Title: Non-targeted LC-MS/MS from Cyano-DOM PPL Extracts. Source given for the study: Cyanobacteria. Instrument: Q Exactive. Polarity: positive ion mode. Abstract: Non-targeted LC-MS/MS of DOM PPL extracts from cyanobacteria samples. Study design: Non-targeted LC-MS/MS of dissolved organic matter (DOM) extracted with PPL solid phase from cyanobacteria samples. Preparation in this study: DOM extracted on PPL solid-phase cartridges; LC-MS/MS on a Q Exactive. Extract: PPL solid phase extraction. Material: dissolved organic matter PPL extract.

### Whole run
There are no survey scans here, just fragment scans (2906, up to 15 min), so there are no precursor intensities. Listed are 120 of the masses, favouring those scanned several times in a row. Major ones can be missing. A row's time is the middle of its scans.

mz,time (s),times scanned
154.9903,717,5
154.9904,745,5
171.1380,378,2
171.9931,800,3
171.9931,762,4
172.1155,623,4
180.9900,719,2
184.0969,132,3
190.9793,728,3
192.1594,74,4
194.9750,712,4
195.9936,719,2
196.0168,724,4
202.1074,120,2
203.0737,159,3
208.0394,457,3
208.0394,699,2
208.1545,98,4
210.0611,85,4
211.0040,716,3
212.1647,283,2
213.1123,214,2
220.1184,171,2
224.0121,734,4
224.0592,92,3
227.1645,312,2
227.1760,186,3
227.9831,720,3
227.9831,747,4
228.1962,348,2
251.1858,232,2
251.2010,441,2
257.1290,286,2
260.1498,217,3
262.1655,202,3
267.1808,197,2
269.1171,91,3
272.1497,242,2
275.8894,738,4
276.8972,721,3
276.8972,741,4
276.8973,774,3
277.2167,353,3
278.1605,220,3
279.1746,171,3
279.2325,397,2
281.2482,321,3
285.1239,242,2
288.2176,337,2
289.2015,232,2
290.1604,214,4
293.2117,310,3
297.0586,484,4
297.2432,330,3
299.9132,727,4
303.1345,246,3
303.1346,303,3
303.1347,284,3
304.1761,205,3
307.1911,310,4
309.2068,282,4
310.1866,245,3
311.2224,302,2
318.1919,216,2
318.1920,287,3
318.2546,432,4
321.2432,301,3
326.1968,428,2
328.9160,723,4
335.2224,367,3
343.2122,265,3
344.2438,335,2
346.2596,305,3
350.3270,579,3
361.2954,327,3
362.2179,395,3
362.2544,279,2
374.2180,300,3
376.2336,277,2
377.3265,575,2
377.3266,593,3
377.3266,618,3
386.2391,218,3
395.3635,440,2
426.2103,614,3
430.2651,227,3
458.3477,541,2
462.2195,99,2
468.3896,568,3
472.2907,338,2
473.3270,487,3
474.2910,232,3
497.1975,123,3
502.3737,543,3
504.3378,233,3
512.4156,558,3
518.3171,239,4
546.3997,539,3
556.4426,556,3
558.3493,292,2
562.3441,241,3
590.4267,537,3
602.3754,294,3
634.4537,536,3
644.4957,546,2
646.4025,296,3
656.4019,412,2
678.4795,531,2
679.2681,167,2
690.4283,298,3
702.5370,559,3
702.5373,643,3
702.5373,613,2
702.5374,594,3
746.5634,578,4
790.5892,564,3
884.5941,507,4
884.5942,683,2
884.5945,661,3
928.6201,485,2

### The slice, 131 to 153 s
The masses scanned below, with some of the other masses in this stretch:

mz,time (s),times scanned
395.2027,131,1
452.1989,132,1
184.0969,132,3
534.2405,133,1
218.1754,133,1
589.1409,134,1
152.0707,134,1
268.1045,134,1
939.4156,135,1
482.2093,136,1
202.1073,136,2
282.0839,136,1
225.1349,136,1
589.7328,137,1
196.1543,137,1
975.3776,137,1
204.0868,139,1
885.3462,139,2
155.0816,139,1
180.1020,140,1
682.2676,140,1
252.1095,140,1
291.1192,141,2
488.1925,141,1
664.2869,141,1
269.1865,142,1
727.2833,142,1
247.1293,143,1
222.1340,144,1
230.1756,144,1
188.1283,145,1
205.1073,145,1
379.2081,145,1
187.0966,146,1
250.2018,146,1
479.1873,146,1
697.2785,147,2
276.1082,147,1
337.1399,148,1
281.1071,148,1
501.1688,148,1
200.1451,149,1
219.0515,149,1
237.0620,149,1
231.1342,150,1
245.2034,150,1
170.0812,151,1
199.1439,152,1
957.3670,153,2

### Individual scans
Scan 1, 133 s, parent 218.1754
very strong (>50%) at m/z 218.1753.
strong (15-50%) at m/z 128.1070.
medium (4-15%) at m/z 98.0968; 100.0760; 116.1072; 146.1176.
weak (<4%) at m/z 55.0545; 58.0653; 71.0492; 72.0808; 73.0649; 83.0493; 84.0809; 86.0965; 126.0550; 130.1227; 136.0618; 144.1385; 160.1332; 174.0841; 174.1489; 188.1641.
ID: The ion is C11H24NO3+. Confidence 0.92.
Assigned peaks:
  55.0545 C4H7+
  58.0653 C3H8N+
  71.0492 C4H7O+
  72.0808 C4H10N+
  73.0649 C4H9O+
  83.0493 C5H7O+
  84.0809 C5H10N+
  86.0965 C5H12N+
  98.0968 C6H12N+
  100.0760 C5H10NO+
  116.1072 C6H14NO+
  128.1070 C7H14NO+ (C4H10O2 lost)
  130.1227 C7H16NO+ (C4H8O2 lost)
  144.1385 C8H18NO+ (C3H6O2 lost)
  146.1176 C7H16NO2+ (C4H8O lost)
  160.1332 C8H18NO2+ (C3H6O lost)
  174.1489 C9H20NO2+ (C2H4O lost)
  188.1641 C10H22NO2+ (CH2O lost)
  218.1753 C11H24NO3+ precursor

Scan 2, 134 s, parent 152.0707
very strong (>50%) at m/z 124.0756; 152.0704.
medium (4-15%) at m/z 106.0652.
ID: The ion is C8H10NO2+. Confidence 1.00.
Assigned peaks:
  106.0652 C7H8N+ (CH2O2 lost)
  124.0756 C7H10NO+ (CO lost)
  152.0704 C8H10NO2+ precursor

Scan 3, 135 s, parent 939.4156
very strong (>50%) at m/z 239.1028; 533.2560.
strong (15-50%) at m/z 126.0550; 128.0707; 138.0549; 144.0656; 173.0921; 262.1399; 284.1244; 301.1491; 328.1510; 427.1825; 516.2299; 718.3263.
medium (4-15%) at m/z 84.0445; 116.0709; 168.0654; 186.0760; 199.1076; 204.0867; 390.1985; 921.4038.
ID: (NAG)(NAM)-AqmA, CC(=O)NC1C(OC2C(CO)OC(O)C(NC(C)=O)C2OC(C)C(=O)NC(C)C(=O)NC(CCC(=O)NC(CCCC(N)C(=O)O)C(=O)NC(C)C(=O)O)C(N)=O)OC(CO)C(O)C1O or a close isomer (C37H62N8O20, [M+H]+). Confidence 0.93.
Assigned peaks:
  84.0445 C4H6NO+
  116.0709 C5H10NO2+
  126.0550 C6H8NO2+
  128.0707 C6H10NO2+
  138.0549 C7H8NO2+
  144.0656 C6H10NO3+
  168.0654 C8H10NO3+
  173.0921 C7H13N2O3+
  186.0760 C8H12NO4+
  199.1076 C9H15N2O3+
  204.0867 C8H14NO5+
  239.1028 C11H15N2O4+
  262.1399 C10H20N3O5+
  284.1244 C12H18N3O5+
  301.1491 C11H25O9+
  921.4038 C37H61N8O19+ (H2O lost)
Structure candidates for C37H62N8O20 [M+H]+, most likely first:
  (NAG)(NAM)-AqmA, CC(=O)NC1C(OC2C(CO)OC(O)C(NC(C)=O)C2OC(C)C(=O)NC(C)C(=O)NC(CCC(=O)NC(CCCC(N)C(=O)O)C(=O)NC(C)C(=O)O)C(N)=O)OC(CO)C(O)C1O (11%)
  none of these (89%)

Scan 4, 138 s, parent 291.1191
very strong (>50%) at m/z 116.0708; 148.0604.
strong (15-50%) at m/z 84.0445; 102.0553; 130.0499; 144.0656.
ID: [M+H]+ of C11H18N2O7; a weak lead is CC(O)C(=O)NC(C)C(=O)NC(CCC(=O)O)C(=O)O or something close to it. Confidence 0.69.
Assigned peaks:
  84.0445 C4H6NO+
  102.0553 C4H8NO2+
  116.0708 C5H10NO2+
  130.0499 C5H8NO3+
  144.0656 C6H10NO3+
  148.0604 C5H10NO4+

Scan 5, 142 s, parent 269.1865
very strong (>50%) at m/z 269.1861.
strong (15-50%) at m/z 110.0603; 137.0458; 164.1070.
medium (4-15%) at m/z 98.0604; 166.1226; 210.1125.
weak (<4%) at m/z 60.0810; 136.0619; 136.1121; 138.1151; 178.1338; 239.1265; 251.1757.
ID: The ion is C14H25N2O3+. A better scan would help confirm this. Confidence 0.92.
Assigned peaks:
  60.0810 C3H10N+
  98.0604 C5H8NO+
  110.0603 C6H8NO+
  136.1121 C9H14N+
  164.1070 C10H14NO+
  166.1226 C10H16NO+
  210.1125 C11H16NO3+ (C3H9N lost)
  251.1757 C14H23N2O2+ (H2O lost)
  269.1861 C14H25N2O3+ precursor

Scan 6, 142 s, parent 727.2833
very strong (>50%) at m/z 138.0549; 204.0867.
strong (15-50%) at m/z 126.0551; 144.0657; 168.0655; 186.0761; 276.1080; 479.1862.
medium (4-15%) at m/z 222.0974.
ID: Low-mass fragments fit 168.0655 C8H10NO3+, 144.0657 C6H10NO3+, 138.0549 C7H8NO2+, 126.0551 C6H8NO2+.

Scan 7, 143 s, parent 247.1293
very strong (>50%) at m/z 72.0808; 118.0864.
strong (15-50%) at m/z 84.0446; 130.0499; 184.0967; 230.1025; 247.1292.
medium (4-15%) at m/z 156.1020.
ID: [M+H]+ of C10H18N2O5, probably gamma-glutamylvaline, CC(C)C(NC(=O)CCC(N)C(=O)O)C(=O)O. Confidence 0.71.
Assigned peaks:
  72.0808 C4H10N+ valine immonium
  84.0446 C4H6NO+
  118.0864 C5H12NO2+ from *NC(C(=O)O)C(C)C
  130.0499 C5H8NO3+ from *C(=O)CCC(N)C(=O)O
  156.1020 C8H14NO2+ (C2H5NO3 lost)
  184.0967 C9H14NO3+ (CH5NO2 lost)
  230.1025 C10H16NO5+ (NH3 lost)
  247.1292 C10H19N2O5+ precursor
Structure candidates for C10H18N2O5 [M+H]+, most likely first:
  gamma-glutamylvaline, CC(C)C(NC(=O)CCC(N)C(=O)O)C(=O)O (71%)
  2-amino-5-[[(1S)-1-carboxybutyl]amino]-5-oxopentanoic acid, CCCC(NC(=O)CCC(N)C(=O)O)C(=O)O (4%)
  none of these (25%)

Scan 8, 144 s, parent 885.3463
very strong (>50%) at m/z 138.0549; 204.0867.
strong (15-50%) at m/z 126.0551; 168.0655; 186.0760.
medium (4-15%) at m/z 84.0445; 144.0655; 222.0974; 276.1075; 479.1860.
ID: Low-mass fragments fit 168.0655 C8H10NO3+, 144.0655 C6H10NO3+, 138.0549 C7H8NO2+, 126.0551 C6H8NO2+, 84.0445 C4H6NO+.

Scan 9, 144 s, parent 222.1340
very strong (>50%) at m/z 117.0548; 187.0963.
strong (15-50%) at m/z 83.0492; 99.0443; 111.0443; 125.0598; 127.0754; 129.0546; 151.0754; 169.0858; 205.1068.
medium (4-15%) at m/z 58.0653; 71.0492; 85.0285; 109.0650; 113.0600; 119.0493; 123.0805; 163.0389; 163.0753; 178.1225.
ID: The ion is C9H20NO5+. Confidence 0.99.
Assigned peaks:
  71.0492 C4H7O+
  83.0492 C5H7O+
  85.0285 C4H5O2+
  99.0443 C5H7O2+
  109.0650 C7H9O+
  111.0443 C6H7O2+
  113.0600 C6H9O2+
  117.0548 C5H9O3+
  119.0493 C8H7O+
  123.0805 C8H11O+
  125.0598 C7H9O2+
  127.0754 C7H11O2+
  129.0546 C6H9O3+
  151.0754 C9H11O2+
  169.0858 C9H13O3+ (2 H2O + NH3 lost)
  187.0963 C9H15O4+ (H2O + NH3 lost)
  205.1068 C9H17O5+ (NH3 lost)

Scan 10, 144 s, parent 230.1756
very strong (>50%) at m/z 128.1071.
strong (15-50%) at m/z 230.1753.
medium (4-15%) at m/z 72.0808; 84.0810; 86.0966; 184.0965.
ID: Ion C12H24NO3+, likely [M+H]+ of C12H23NO3; structure open. Confidence 0.83.
Assigned peaks:
  72.0808 C4H10N+
  84.0810 C5H10N+
  86.0966 C5H12N+
  128.1071 C7H14NO+
  230.1753 C12H24NO3+ precursor

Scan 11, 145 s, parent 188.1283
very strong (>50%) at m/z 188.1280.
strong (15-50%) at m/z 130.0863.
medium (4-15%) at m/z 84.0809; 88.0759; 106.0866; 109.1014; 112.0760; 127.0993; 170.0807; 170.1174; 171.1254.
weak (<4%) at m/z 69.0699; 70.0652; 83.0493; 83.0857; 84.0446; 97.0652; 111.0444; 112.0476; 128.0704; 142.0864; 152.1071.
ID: Best ion formula, uncertain: C9H18NO3+. A better scan would help confirm this. Confidence 0.82.
Assigned peaks:
  69.0699 C5H9+
  70.0652 C4H8N+
  83.0493 C5H7O+
  83.0857 C6H11+
  84.0446 C4H6NO+
  84.0809 C5H10N+
  88.0759 C4H10NO+
  97.0652 C6H9O+ (C3H9NO2 lost)
  106.0866 C4H12NO2+ (C5H6O lost)
  109.1014 C8H13+ (CH5NO3 lost)
  111.0444 C6H7O2+
  112.0760 C6H10NO+ (C3H8O2 lost)
  128.0704 C6H10NO2+ (C3H8O lost)
  130.0863 C6H12NO2+ (C3H6O lost)
  142.0864 C7H12NO2+ (C2H6O lost)
  152.1071 C9H14NO+ (2 H2O lost)
  170.1174 C9H16NO2+ (H2O lost)
  188.1280 C9H18NO3+ precursor
Structure candidates for C9H17NO3 [M+H]+, most likely first:
  CC(=O)CC(C)NCCCC(=O)O (14%)
  8-amino-7-oxononanoic acid, CC(N)C(=O)CCCCCC(=O)O (5%)
  none of these (81%)

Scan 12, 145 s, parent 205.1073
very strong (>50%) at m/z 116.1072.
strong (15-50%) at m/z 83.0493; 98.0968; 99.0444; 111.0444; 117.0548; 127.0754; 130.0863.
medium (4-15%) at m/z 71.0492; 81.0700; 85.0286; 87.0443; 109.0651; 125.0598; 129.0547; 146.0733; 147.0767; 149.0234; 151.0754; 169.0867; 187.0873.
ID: Best ion formula, uncertain: C9H17O5+.

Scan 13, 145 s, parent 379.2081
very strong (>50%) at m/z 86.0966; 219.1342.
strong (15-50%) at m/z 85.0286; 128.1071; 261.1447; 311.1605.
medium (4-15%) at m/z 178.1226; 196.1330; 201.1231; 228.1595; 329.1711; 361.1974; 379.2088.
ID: Ion C16H31N2O8+, likely [M+H]+ of C16H30N2O8; structure open. Confidence 0.95.
Assigned peaks:
  85.0286 C4H5O2+
  86.0966 C5H12N+
  128.1071 C7H14NO+
  178.1226 C11H16NO+
  196.1330 C11H18NO2+
  201.1231 C9H17N2O3+
  219.1342 C9H19N2O4+
  228.1595 C12H22NO3+
  261.1447 C11H21N2O5+
  311.1605 C15H23N2O5+
  329.1711 C15H25N2O6+
  361.1974 C16H29N2O7+ (H2O lost)
  379.2088 C16H31N2O8+ precursor

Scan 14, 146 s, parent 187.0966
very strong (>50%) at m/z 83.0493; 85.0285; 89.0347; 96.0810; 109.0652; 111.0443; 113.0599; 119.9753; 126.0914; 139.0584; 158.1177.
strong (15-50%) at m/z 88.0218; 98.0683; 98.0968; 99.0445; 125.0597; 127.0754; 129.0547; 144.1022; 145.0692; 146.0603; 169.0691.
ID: Precursor loses C2H4O2 to 127.0754. Low-mass fragments fit 129.0547 C6H9O3+, 127.0754 C7H11O2+, 126.0914 C7H12NO+, 125.0597 C7H9O2+, 113.0599 C6H9O2+, 111.0443 C6H7O2+, 109.0652 C7H9O+, 99.0445 C5H7O2+, 96.0810 C6H10N+, 85.0285 C4H5O2+, 83.0493 C5H7O+.

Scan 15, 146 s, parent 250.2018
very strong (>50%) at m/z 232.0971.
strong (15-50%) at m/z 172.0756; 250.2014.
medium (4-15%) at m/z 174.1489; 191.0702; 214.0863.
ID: The ion is C12H28NO4+. A better scan would help confirm this. Some main peaks are unassigned, so the spectrum may be mixed.

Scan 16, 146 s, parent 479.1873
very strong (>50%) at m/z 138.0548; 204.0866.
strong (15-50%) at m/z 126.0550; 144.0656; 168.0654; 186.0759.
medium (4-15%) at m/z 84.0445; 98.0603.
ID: Likely (NAG)(NAM)-None, CC(=O)NC1C(OC2C(CO)OC(O)C(NC(C)=O)C2OC(C)C(=O)O)OC(CO)C(O)C1O or a close isomer (C19H32N2O13, [M+H-H2O]+). Confidence 0.82.
Assigned peaks:
  84.0445 C4H6NO+
  98.0603 C5H8NO+
  126.0550 C6H8NO2+
  138.0548 C7H8NO2+
  144.0656 C6H10NO3+
  168.0654 C8H10NO3+
  186.0759 C8H12NO4+
  204.0866 C8H14NO5+
Structure candidates, most likely first:
  (NAG)(NAM)-None, CC(=O)NC1C(OC2C(CO)OC(O)C(NC(C)=O)C2OC(C)C(=O)O)OC(CO)C(O)C1O as [M+H-H2O]+ (48%)
  (NAG)(anNAM)-None, CC(=O)NC1C(OC2C3COC(O3)C(NC(C)=O)C2OC(C)C(=O)O)OC(CO)C(O)C1O as [M+H]+ (7%)
  beta-MurNAc-(1->4)-GlcpNAc, CC(=O)NC1C(O)OC(CO)C(OC2OC(CO)C(O)C(OC(C)C(=O)O)C2NC(C)=O)C1O as [M+H-H2O]+ (7%)
  CC(=O)NC1C(OC(=O)C(C)OC2C(O)C(CO)OC(O)C2NC(C)=O)OC(CO)C(O)C1O as [M+H-H2O]+ (3%)
  none of these (35%)

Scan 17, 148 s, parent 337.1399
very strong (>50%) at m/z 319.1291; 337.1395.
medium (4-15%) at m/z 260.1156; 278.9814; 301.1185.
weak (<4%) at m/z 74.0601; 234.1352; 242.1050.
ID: Ion C16H21N2O6+, likely [M+H]+ of C16H20N2O6; structure open. Confidence 0.89.
Assigned peaks:
  74.0601 C3H8NO+
  301.1185 C16H17N2O4+ (2 H2O lost)
  319.1291 C16H19N2O5+ (H2O lost)
  337.1395 C16H21N2O6+ precursor

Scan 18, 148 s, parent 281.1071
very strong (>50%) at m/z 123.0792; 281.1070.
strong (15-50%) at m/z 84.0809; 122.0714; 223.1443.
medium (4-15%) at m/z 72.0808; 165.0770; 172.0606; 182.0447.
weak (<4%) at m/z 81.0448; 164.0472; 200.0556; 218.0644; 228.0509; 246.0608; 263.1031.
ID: Best ion formula, uncertain: C12H17N4O2S+. Confidence 0.61.
Assigned peaks:
  72.0808 C4H10N+
  81.0448 C4H5N2+
  84.0809 C5H10N+
  122.0714 C6H8N3+
  123.0792 C6H9N3+•
  165.0770 C7H9N4O+
  281.1070 C12H17N4O2S+ precursor
Structure candidates for C12H16N4O2S [M+H]+, most likely first:
  Cc1ncc(Cn2c(C)c(CCO)sc2=O)c(N)n1 (18%)
  none of these (82%)

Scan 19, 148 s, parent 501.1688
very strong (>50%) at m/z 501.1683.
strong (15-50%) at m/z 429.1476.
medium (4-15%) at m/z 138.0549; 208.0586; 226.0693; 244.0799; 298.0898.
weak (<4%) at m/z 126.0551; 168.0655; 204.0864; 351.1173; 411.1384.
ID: [M+Na]+ of C19H30N2O12, probably (NAG)(anNAM)-None, CC(=O)NC1C(OC2C3COC(O3)C(NC(C)=O)C2OC(C)C(=O)O)OC(CO)C(O)C1O. Confidence 0.77.
Assigned peaks:
  126.0551 C6H8NO2+
  138.0549 C7H8NO2+
  168.0655 C8H10NO3+
  204.0864 C8H14NO5+ HexNAc oxonium
  208.0586 C8H11NNaO4+
  226.0693 C8H13NNaO5+
  244.0799 C8H15NNaO6+
  298.0898 C11H17NNaO7+
  351.1173 C14H20N2NaO7+
  429.1476 C16H26N2NaO10+ (C3H4O2 lost)
  501.1683 C19H30N2NaO12+ precursor
Structure candidates for C19H30N2O12 [M+Na]+, most likely first:
  (NAG)(anNAM)-None, CC(=O)NC1C(OC2C3COC(O3)C(NC(C)=O)C2OC(C)C(=O)O)OC(CO)C(O)C1O (77%)
  none of these (23%)

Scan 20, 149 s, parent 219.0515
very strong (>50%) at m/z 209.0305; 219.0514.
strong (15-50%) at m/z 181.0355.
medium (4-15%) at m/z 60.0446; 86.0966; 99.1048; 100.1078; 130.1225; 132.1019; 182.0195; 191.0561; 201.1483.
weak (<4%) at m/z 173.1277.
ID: The ion is C9H7N4O3+. This ion alone may not settle the call.

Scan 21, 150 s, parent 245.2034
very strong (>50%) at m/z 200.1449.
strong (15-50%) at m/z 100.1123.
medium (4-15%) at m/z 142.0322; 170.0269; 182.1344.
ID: Precursor loses C2H7N to 200.1449. Low-mass fragments fit 100.1123 C6H14N+.

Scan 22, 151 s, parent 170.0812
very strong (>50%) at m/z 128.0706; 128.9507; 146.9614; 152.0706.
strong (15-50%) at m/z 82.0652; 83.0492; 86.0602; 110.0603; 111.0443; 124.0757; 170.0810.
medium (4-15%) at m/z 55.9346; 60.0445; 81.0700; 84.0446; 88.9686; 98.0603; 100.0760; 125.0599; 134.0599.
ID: The ion is C8H12NO3+. Confidence 1.00.
Assigned peaks:
  60.0445 C2H6NO+
  81.0700 C6H9+ (C2H3NO3 lost)
  82.0652 C5H8N+ (C3H4O3 lost)
  83.0492 C5H7O+ (C3H5NO2 lost)
  84.0446 C4H6NO+ (C4H6O2 lost)
  86.0602 C4H8NO+ (C4H4O2 lost)
  98.0603 C5H8NO+ (C3H4O2 lost)
  100.0760 C5H10NO+ (C3H2O2 lost)
  110.0603 C6H8NO+ (C2H4O2 lost)
  111.0443 C6H7O2+ (C2H5NO lost)
  124.0757 C7H10NO+ (CH2O2 lost)
  125.0599 C7H9O2+ (CH3NO lost)
  128.0706 C6H10NO2+ (C2H2O lost)
  134.0599 C8H8NO+ (2 H2O lost)
  152.0706 C8H10NO2+ (H2O lost)
  170.0810 C8H12NO3+ precursor

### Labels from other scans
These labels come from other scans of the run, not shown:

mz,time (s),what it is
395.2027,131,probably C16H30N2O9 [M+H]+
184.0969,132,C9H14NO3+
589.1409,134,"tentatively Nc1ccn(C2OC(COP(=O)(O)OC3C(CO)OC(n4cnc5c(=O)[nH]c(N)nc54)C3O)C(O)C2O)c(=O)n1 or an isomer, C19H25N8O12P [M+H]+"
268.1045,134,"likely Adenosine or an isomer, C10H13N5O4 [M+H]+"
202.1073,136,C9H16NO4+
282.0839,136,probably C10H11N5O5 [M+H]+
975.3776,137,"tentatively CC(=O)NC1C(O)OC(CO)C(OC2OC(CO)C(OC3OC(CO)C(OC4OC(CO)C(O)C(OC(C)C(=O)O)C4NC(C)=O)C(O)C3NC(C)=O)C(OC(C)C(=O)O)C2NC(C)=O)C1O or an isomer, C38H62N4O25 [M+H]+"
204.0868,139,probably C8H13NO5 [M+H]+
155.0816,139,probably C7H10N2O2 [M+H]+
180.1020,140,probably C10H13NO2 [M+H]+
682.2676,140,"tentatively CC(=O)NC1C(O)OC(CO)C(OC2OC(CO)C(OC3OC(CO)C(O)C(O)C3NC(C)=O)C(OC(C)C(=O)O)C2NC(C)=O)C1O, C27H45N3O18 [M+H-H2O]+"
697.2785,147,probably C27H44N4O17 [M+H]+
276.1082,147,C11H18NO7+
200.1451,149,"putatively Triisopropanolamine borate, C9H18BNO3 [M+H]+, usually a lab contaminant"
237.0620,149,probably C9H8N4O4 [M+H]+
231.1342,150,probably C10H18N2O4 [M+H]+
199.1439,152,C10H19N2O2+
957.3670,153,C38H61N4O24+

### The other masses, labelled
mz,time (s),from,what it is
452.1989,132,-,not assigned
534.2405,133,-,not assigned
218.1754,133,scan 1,C11H24NO3+
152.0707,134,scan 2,C8H10NO2+
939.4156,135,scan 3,"(NAG)(NAM)-AqmA or an isomer, C37H62N8O20 [M+H]+"
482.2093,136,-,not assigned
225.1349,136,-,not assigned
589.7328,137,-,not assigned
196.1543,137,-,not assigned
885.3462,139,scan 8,not assigned
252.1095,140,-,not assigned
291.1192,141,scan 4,"tentatively CC(O)C(=O)NC(C)C(=O)NC(CCC(=O)O)C(=O)O or an isomer, C11H18N2O7 [M+H]+"
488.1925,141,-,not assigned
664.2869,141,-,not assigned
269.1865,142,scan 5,probably C14H25N2O3+
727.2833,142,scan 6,not assigned
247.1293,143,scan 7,"likely gamma-glutamylvaline, C10H18N2O5 [M+H]+"
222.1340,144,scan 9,C9H20NO5+
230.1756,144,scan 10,probably C12H23NO3 [M+H]+
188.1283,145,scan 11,tentatively C9H18NO3+
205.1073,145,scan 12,tentatively C9H17O5+
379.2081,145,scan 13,probably C16H30N2O8 [M+H]+
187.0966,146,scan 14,not assigned
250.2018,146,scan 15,probably C12H28NO4+ (the spectrum may be mixed)
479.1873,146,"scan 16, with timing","likely (NAG)(NAM)-None or an isomer, C19H32N2O13 [M+H-H2O]+, though it may just be [M+H]+ of the molecule that gives 501.1688 (likely (NAG)(anNAM)-None)"
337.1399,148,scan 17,probably C16H20N2O6 [M+H]+
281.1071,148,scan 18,tentatively C12H17N4O2S+
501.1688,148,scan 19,"likely (NAG)(anNAM)-None, C19H30N2O12 [M+Na]+"
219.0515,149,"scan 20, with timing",probably [M+H-H2O]+ of the molecule that gives 237.0620 (C9H8N4O4)
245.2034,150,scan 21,not assigned
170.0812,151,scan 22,C8H12NO3+

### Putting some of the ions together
- At 149 s, 2 masses probably come from one molecule, C9H8N4O4: 237.0620 [M+H]+ and 219.0515 [M+H-H2O]+.